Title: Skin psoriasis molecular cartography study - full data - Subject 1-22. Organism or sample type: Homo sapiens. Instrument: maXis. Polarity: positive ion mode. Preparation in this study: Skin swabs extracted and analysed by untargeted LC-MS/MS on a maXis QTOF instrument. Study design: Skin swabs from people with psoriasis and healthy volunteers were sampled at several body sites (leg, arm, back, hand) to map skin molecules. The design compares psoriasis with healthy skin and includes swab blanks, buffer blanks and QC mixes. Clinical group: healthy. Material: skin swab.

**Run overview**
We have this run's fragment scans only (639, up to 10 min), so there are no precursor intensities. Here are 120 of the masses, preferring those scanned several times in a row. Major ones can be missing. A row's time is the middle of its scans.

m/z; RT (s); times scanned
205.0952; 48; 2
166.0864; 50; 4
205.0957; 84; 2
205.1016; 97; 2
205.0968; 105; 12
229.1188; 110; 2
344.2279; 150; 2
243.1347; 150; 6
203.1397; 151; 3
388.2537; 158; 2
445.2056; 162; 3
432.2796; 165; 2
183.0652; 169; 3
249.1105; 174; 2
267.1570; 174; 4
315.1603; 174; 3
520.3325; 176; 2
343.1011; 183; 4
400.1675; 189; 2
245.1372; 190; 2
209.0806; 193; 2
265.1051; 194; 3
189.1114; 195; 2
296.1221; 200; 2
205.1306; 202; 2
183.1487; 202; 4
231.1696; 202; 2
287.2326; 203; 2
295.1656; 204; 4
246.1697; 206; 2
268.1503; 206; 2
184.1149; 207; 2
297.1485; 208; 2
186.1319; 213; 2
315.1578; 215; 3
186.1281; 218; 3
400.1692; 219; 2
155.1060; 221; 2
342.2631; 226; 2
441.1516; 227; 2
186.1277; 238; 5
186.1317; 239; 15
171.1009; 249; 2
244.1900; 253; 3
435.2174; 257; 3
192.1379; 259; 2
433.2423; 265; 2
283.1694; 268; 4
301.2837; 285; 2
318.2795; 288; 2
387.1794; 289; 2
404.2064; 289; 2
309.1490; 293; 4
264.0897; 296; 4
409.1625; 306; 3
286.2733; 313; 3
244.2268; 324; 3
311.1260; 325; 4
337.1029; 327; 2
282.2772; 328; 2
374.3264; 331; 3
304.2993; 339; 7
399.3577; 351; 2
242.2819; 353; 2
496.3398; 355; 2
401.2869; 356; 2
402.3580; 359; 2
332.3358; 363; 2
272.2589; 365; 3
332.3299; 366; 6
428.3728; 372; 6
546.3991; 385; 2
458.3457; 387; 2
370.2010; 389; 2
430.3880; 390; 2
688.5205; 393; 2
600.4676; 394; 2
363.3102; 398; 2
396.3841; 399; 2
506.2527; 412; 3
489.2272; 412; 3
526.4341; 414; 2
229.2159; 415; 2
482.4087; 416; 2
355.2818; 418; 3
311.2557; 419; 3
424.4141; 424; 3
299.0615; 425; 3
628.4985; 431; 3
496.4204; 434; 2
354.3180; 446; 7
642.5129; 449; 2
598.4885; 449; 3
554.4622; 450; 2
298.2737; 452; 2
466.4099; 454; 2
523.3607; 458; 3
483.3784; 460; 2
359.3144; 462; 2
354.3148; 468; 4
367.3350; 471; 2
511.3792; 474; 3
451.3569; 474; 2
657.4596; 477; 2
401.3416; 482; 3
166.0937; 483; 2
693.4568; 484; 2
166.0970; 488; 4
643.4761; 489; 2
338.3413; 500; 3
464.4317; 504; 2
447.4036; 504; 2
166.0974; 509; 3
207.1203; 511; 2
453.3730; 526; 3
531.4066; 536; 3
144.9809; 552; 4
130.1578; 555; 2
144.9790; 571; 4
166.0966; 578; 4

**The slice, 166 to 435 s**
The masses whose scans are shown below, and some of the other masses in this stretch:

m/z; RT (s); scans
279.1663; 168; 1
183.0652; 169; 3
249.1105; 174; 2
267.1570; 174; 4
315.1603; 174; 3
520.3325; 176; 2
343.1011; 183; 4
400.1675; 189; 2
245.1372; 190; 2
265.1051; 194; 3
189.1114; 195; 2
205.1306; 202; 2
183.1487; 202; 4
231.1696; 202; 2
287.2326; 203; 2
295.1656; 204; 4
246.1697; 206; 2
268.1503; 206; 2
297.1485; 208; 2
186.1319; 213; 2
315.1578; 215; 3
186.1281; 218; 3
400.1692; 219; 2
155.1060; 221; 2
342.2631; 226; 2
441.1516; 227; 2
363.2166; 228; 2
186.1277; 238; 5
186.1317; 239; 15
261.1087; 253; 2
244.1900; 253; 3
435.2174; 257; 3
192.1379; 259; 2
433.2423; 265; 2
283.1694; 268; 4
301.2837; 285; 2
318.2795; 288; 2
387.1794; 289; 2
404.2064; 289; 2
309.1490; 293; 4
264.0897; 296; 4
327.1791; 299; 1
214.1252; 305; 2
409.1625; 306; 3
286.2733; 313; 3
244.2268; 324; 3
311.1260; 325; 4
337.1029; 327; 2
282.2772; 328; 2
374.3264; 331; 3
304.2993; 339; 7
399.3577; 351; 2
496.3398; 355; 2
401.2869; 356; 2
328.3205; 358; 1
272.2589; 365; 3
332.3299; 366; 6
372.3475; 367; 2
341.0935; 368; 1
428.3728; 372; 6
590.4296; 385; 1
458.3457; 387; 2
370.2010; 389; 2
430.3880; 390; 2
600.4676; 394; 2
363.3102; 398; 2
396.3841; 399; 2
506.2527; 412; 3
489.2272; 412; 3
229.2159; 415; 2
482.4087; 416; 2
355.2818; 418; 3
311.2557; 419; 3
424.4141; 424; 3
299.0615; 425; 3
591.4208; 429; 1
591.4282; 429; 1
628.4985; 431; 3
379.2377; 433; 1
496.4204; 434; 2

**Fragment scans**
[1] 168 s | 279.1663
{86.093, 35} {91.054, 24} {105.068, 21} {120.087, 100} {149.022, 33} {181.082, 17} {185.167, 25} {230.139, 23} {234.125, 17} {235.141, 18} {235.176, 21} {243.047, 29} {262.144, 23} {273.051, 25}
Mass differences fit CO2 to 235.176. Formula: undetermined. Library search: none.

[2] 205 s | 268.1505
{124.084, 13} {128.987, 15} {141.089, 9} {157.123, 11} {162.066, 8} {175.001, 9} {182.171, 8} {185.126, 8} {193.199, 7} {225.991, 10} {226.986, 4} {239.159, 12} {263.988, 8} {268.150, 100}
Ion formula C12H23NNaO4+; adduct and structure open. This ion alone may not settle the call.

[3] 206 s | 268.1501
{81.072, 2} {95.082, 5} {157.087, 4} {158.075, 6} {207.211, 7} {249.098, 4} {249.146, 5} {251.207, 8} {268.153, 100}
Ion formula probably C12H23NNaO4+. This ion alone may not settle the call.

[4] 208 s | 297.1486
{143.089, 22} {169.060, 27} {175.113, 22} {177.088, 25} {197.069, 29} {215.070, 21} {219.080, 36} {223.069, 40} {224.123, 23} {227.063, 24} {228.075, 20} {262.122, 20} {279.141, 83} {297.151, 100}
Ion formula probably C19H21O3+. Some main peaks are unassigned, so the spectrum may be mixed.

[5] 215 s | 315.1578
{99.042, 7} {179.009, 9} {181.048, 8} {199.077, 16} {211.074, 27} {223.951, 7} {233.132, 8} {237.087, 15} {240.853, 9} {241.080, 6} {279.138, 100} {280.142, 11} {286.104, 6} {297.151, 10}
Likely formula C19H22O4 ([M+H]+, ion C19H23O4+). (p = 0.72).
Peak formulas, by exact mass:
- m/z 199.077 C13H11O2+ (loss of C6H12O2)
- m/z 211.074 C14H11O2+ (loss of C5H12O2)
- m/z 233.132 C18H17+
- m/z 279.138 C19H19O2+ (loss of 2 H2O)

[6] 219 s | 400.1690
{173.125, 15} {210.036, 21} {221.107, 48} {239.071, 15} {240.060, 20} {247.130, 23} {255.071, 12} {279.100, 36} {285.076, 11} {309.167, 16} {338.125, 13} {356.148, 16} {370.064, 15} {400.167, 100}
Tentatively Quetiapine Sulfoxide, [O-][S+]1c2ccccc2N=C(N2CCN(CCOCCO)CC2)c2ccccc21 or a related isomer (C21H25N3O3S, [M+H]+). (p = 0.58).
Peak formulas, by exact mass:
- m/z 210.036 C13H8NS+ (loss of C8H18N2O3)
- m/z 221.107 C15H13N2+ (loss of C6H13NO3S)
- m/z 239.071 C15H11O3+ (loss of C6H15N3S)
- m/z 247.130 C13H17N3O2+•
- m/z 255.071 C15H13NOS+•
- m/z 400.167 precursor
Ranked candidates for C21H25N3O3S [M+H]+:
- Quetiapine Sulfoxide, [O-][S+]1c2ccccc2N=C(N2CCN(CCOCCO)CC2)c2ccccc21 (43%)
- [O-][N+]1(CCOCCO)CCN(C2=Nc3ccccc3Sc3ccccc32)CC1 (13%)
- something else (44%)

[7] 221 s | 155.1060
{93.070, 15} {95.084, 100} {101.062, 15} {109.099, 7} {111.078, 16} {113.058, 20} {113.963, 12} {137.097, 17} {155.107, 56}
Ion formula C9H15O2+; adduct and structure open. A better scan would help confirm this. Some main peaks are unassigned, so the spectrum may be mixed.

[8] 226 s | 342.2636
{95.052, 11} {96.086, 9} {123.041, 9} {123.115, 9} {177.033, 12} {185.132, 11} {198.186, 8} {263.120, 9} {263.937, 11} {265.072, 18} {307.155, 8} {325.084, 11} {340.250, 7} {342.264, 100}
Ion formula probably C19H36NO4+. A better scan would help confirm this.

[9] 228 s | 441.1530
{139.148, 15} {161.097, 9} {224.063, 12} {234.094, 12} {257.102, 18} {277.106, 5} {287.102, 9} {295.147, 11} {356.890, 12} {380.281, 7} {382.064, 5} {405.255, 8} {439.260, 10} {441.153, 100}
Ion formula probably C22H26NaO8+. A better scan would help confirm this.

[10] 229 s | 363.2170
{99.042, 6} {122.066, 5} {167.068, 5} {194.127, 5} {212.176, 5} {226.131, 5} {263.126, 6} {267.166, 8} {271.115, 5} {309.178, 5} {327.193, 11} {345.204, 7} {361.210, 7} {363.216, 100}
Tentatively Hydrocortisone, CC12CCC(=O)C=C1CCC1C2C(O)CC2(C)C1CCC2(O)C(=O)CO or a related isomer (C21H30O5, [M+H]+).

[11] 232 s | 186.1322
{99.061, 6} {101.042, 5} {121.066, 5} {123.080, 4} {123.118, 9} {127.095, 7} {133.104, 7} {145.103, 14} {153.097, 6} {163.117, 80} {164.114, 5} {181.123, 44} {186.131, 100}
By mass alone: 123.118 C9H15+. Formula: undetermined. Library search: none.

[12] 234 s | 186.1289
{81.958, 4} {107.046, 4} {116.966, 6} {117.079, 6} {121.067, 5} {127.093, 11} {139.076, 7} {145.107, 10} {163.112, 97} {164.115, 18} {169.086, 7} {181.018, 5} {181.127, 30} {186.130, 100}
Formula: undetermined. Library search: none.

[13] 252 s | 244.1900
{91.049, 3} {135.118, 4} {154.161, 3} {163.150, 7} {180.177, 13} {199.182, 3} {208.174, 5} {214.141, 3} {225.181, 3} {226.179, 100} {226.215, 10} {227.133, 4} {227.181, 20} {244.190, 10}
Tentatively N-Undecanoylglycine, CCCCCCCCCCC(=O)NCC(=O)O or a related isomer (C13H25NO3, [M+H]+). A better scan would help confirm this. (p = 0.64).
Peak formulas, by exact mass:
- m/z 226.179 C13H24NO2+ (loss of H2O)
- m/z 244.190 precursor

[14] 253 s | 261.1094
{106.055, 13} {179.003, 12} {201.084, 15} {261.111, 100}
Ion formula probably C13H18NaO4+. A better scan would help confirm this.

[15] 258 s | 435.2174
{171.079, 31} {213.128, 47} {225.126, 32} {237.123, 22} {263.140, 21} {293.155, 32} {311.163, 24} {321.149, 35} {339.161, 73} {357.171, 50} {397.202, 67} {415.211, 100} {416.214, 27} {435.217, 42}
Likely Triamcinolone acetonide, CC1(C)OC2CC3C4CCC5=CC(=O)C=CC5(C)C4(F)C(O)CC3(C)C2(C(=O)CO)O1 (C24H31FO6, [M+H]+). (p = 0.70).
Peak formulas, by exact mass:
- m/z 171.079 C12H11O+
- m/z 225.126 C16H17O+
- m/z 293.155 C17H22FO3+ (loss of C7H10O3)
- m/z 357.171 C18H26FO6+ (loss of C6H6)
- m/z 415.211 C24H31O6+ (loss of HF)
- m/z 435.217 precursor
Ranked candidates for C24H31FO6 [M+H]+:
- Triamcinolone acetonide, CC1(C)OC2CC3C4CCC5=CC(=O)C=CC5(C)C4(F)C(O)CC3(C)C2(C(=O)CO)O1 (70%)
- something else (30%)

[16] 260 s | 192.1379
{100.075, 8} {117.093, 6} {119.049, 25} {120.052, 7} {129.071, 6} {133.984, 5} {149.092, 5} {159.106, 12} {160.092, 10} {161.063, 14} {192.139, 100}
Tentatively DEET, CCN(CC)C(=O)c1cccc(C)c1 (C12H17NO, [M+H]+).

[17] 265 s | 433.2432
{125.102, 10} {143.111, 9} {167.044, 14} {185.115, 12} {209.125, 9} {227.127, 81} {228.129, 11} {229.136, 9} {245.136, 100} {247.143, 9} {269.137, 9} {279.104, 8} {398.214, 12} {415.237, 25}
Ion formula probably C21H37O9+.
Peak formulas, by exact mass:
- m/z 227.127 C12H19O4+
- m/z 245.136 C12H21O5+ (loss of C9H16O4)
- m/z 269.137 C14H21O5+ (loss of C7H16O4)

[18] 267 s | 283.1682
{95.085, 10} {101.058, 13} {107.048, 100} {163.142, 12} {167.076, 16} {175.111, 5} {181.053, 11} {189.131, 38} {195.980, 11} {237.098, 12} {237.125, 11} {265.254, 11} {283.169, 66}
Ion formula probably C19H23O2+.

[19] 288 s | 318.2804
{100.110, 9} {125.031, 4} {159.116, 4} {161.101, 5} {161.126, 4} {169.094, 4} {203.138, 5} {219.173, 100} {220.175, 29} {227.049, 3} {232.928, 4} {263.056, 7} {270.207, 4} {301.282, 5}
Ranked ion formulas (unconfirmed): C21H36NO+, score 0.14. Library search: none.

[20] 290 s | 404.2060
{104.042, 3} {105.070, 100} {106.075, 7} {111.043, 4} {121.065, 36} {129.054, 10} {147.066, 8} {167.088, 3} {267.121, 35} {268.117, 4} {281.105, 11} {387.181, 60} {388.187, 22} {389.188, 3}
Likely formula C22H26O6 ([M+NH4]+, ion C22H30NO6+). (p = 0.95).
Peak formulas, by exact mass:
- m/z 105.070 C8H9+
- m/z 121.065 C8H9O+
- m/z 129.054 C6H9O3+
- m/z 147.066 C6H11O4+
- m/z 267.121 C14H19O5+ (loss of C8H11NO)
- m/z 387.181 C22H27O6+ (loss of NH3)
- m/z 388.187 C22H28O6+•
Ranked candidates for C22H26O6 [M+NH4]+:
- Cc1ccc(C2OC3COC(c4ccc(C)cc4)OC3C(C(O)CO)O2)cc1 (47%)
- Cc1cccc(C2OC3COC(c4cccc(C)c4)OC3C(C(O)CO)O2)c1 (6%)
- Cc1ccccc1C1OC2COC(c3ccccc3C)OC2C(C(O)CO)O1 (5%)
- Cc1ccc(C2OCC(C3OC(c4ccc(C)cc4)OC3C(O)CO)O2)cc1 (4%)
- something else (38%)

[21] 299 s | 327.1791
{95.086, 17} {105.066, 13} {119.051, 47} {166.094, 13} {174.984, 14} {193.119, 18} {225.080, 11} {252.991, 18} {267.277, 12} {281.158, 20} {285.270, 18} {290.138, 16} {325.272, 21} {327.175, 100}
Ion formula C15H28NaO6+; adduct and structure open. This ion alone may not settle the call.

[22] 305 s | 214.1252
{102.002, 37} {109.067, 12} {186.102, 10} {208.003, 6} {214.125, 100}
Ion formula probably C11H20NOS+. A better scan would help confirm this.

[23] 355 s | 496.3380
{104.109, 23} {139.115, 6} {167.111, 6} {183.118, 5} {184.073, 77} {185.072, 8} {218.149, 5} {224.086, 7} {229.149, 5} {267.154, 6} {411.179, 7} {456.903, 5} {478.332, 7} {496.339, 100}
Ion formula C24H51NO7P+; adduct and structure open. (p = 0.99). Likely class: Glycerophospholipids.
Peak formulas, by exact mass:
- m/z 184.073 C5H15NO4P+
- m/z 478.332 C24H49NO6P+ (loss of H2O)
- m/z 496.339 precursor

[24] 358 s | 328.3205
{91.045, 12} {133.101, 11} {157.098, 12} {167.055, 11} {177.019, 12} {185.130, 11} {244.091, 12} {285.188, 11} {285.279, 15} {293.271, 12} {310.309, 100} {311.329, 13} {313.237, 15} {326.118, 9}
Ion formula C20H42NO2+; adduct and structure open. (p = 0.97).
Peak formulas, by exact mass:
- m/z 133.101 C10H13+
- m/z 285.279 C18H37O2+ (loss of C2H5N)
- m/z 310.309 C20H40NO+ (loss of H2O)
Ranked candidates for C20H41NO2 [M+H]+:
- N,N-Dimethylsphingosine, CCCCCCCCCCCCCC=CC(O)C(CO)N(C)C (16%)
- 6-(tetradecylamino)hexanoic acid, CCCCCCCCCCCCCCNCCCCCC(=O)O (8%)
- something else (76%)

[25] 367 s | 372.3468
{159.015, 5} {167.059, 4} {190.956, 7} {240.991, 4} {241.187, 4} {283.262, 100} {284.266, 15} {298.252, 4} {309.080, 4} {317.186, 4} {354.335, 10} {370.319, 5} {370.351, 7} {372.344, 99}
Ion formula C22H46NO3+; adduct and structure open. (p = 0.93).
Peak formulas, by exact mass:
- m/z 283.262 C18H35O2+ (loss of C4H11NO)
- m/z 354.335 C22H44NO2+ (loss of H2O)
- m/z 372.344 precursor

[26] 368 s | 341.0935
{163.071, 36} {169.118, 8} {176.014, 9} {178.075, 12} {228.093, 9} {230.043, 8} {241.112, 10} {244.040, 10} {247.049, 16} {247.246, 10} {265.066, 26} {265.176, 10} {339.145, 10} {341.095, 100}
Ranked ion formulas (unconfirmed): C18H14FN2O4+, score 0.23. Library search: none.

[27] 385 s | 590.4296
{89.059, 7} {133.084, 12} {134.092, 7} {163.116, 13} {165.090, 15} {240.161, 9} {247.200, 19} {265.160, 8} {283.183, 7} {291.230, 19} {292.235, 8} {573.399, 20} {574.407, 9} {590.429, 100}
Ion formula C31H60NO9+; adduct and structure open. A better scan would help confirm this.

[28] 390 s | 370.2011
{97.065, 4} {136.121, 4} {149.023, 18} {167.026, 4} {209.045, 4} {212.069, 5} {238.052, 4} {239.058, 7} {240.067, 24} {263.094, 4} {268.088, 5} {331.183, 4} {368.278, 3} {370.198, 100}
Ion formula C22H28NO4+; adduct and structure open. (p = 0.93).
Peak formulas, by exact mass:
- m/z 97.065 C6H9O+
- m/z 149.023 C8H5O3+
- m/z 209.045 C13H7NO2+•
- m/z 212.069 C13H10NO2+ (loss of C9H18O2)
- m/z 239.058 C14H9NO3+•
- m/z 240.067 C14H10NO3+ (loss of C8H18O)
- m/z 370.198 precursor

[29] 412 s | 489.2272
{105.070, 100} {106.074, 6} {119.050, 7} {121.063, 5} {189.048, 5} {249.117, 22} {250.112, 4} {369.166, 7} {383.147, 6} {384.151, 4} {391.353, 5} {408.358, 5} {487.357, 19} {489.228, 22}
Ion formula C30H33O6+; adduct and structure open. This ion alone may not settle the call. (p = 0.90).
Peak formulas, by exact mass:
- m/z 105.070 C8H9+
- m/z 119.050 C8H7O+
- m/z 369.166 C29H21+
- m/z 383.147 C22H23O6+ (loss of C8H10)
- m/z 489.228 precursor

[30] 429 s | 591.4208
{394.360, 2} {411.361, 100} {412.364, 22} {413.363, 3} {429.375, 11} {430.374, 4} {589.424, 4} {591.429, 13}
Likely formula C35H58O7 ([M+H]+, ion C35H59O7+). (p = 0.93).
Peak formulas, by exact mass:
- m/z 411.361 C29H47O+ (loss of C6H12O6)
- m/z 429.375 C29H49O2+ (loss of C6H10O5)
Ranked candidates for C35H58O7 [M+H]+:
- CCC(CCC(C)C1CCC2C3C(=O)C=C4CC(OC5OC(CO)C(O)C(O)C5O)CCC4(C)C3CCC12C)C(C)C (47%)
- something else (53%)

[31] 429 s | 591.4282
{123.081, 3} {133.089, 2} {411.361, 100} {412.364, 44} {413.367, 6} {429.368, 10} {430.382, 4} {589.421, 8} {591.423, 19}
Likely formula C35H58O7 ([M+H]+, ion C35H59O7+). (p = 0.94).
Peak formulas, by exact mass:
- m/z 411.361 C29H47O+ (loss of C6H12O6)
Ranked candidates for C35H58O7 [M+H]+:
- CCC(CCC(C)C1CCC2C3C(=O)C=C4CC(OC5OC(CO)C(O)C(O)C5O)CCC4(C)C3CCC12C)C(C)C (47%)
- something else (53%)

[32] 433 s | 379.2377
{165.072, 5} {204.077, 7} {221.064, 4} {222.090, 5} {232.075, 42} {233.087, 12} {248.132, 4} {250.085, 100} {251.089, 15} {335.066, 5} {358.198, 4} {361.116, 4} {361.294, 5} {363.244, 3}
Likely Octocrylene, CCCCC(CC)COC(=O)C(C#N)=C(c1ccccc1)c1ccccc1 (C24H27NO2, [M+NH4]+). (p = 0.89). Likely class: Benzene and substituted derivatives. A better scan would help confirm this.
Peak formulas, by exact mass:
- m/z 222.090 C15H12NO+ (loss of C9H19NO)
- m/z 250.085 C16H12NO2+ (loss of C8H19N)
Ranked candidates for C24H27NO2 [M+NH4]+:
- Octocrylene, CCCCC(CC)COC(=O)C(C#N)=C(c1ccccc1)c1ccccc1 (89%)
- something else (11%)

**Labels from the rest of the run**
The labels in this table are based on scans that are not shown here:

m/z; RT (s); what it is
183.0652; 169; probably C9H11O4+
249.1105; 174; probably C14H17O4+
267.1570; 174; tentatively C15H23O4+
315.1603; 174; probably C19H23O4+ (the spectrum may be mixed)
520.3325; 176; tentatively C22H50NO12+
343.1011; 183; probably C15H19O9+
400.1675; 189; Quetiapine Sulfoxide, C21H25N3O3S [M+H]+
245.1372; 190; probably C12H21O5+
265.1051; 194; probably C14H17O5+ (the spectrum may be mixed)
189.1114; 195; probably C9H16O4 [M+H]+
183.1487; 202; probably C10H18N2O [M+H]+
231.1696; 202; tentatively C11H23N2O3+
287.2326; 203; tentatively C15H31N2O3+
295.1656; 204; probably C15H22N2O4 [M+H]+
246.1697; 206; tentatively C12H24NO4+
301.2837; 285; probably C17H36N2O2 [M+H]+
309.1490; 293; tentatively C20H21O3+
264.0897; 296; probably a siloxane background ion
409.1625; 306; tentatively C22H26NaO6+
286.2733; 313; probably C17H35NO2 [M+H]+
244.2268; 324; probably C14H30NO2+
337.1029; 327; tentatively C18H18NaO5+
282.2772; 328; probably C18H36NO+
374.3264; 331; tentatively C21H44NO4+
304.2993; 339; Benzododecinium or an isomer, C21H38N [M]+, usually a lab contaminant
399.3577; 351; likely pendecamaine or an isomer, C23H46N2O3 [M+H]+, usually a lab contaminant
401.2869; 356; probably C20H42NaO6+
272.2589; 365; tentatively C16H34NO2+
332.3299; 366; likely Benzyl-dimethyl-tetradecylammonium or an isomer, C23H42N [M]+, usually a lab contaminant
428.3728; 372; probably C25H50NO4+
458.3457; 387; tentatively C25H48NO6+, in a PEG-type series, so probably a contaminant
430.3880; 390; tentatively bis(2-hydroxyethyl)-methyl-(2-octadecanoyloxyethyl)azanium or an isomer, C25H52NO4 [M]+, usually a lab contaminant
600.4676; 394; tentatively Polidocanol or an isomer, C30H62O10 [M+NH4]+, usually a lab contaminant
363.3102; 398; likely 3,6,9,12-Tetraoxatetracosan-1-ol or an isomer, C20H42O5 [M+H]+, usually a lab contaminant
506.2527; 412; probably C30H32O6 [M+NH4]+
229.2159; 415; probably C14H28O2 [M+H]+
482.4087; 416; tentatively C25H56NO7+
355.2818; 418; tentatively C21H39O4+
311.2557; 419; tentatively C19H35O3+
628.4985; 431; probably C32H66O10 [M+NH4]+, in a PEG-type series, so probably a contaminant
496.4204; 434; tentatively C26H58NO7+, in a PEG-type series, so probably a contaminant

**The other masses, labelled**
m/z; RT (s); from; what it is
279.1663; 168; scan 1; unknown
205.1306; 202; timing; probably [M+Na]+ of the molecule that gives 183.1487 (C10H18N2O)
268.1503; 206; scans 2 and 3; probably C12H23NNaO4+
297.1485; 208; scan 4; tentatively C19H21O3+ (the spectrum may be mixed)
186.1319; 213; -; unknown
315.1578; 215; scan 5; probably C19H22O4 [M+H]+
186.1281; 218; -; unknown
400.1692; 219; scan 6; tentatively Quetiapine Sulfoxide or an isomer, C21H25N3O3S [M+H]+
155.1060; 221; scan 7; probably C9H15O2+ (the spectrum may be mixed)
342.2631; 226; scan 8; tentatively C19H36NO4+
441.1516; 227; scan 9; tentatively C22H26NaO8+
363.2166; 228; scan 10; tentatively Hydrocortisone or an isomer, C21H30O5 [M+H]+
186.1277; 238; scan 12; unknown
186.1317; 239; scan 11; unknown
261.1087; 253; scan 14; tentatively C13H18NaO4+
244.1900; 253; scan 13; tentatively N-Undecanoylglycine or an isomer, C13H25NO3 [M+H]+
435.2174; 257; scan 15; likely Triamcinolone acetonide, C24H31FO6 [M+H]+
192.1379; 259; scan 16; tentatively DEET, C12H17NO [M+H]+
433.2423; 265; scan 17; tentatively C21H37O9+
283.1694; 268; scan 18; tentatively C19H23O2+
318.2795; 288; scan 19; unknown
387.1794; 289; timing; probably [M+H]+ of the molecule that gives 404.2064 (C22H26O6)
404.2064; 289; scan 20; probably C22H26O6 [M+NH4]+
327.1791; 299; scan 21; probably C15H28NaO6+
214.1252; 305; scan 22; tentatively C11H20NOS+
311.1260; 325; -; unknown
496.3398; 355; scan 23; C24H51NO7P+
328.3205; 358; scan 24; C20H42NO2+
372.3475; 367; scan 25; C22H46NO3+
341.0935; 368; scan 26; unknown
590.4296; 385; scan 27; probably C31H60NO9+, in a PEG-type series, so probably a contaminant
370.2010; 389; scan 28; C22H28NO4+
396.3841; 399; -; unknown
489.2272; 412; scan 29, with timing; probably [M+H]+ of the molecule that gives 506.2527 (C30H32O6)
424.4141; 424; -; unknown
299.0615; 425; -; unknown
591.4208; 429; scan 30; probably C35H58O7 [M+H]+
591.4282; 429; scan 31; probably C35H58O7 [M+H]+
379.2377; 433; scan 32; likely Octocrylene, C24H27NO2 [M+NH4]+, usually a lab contaminant

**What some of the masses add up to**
- At 202 s, 2 masses probably come from one molecule, C10H18N2O: 183.1487 [M+H]+ and 205.1306 [M+Na]+.
- At 289 s, 2 masses probably come from one molecule, C22H26O6: 404.2064 [M+NH4]+ and 387.1794 [M+H]+.
- At 412 s, 2 masses probably come from one molecule, C30H32O6: 506.2527 [M+NH4]+ and 489.2272 [M+H]+.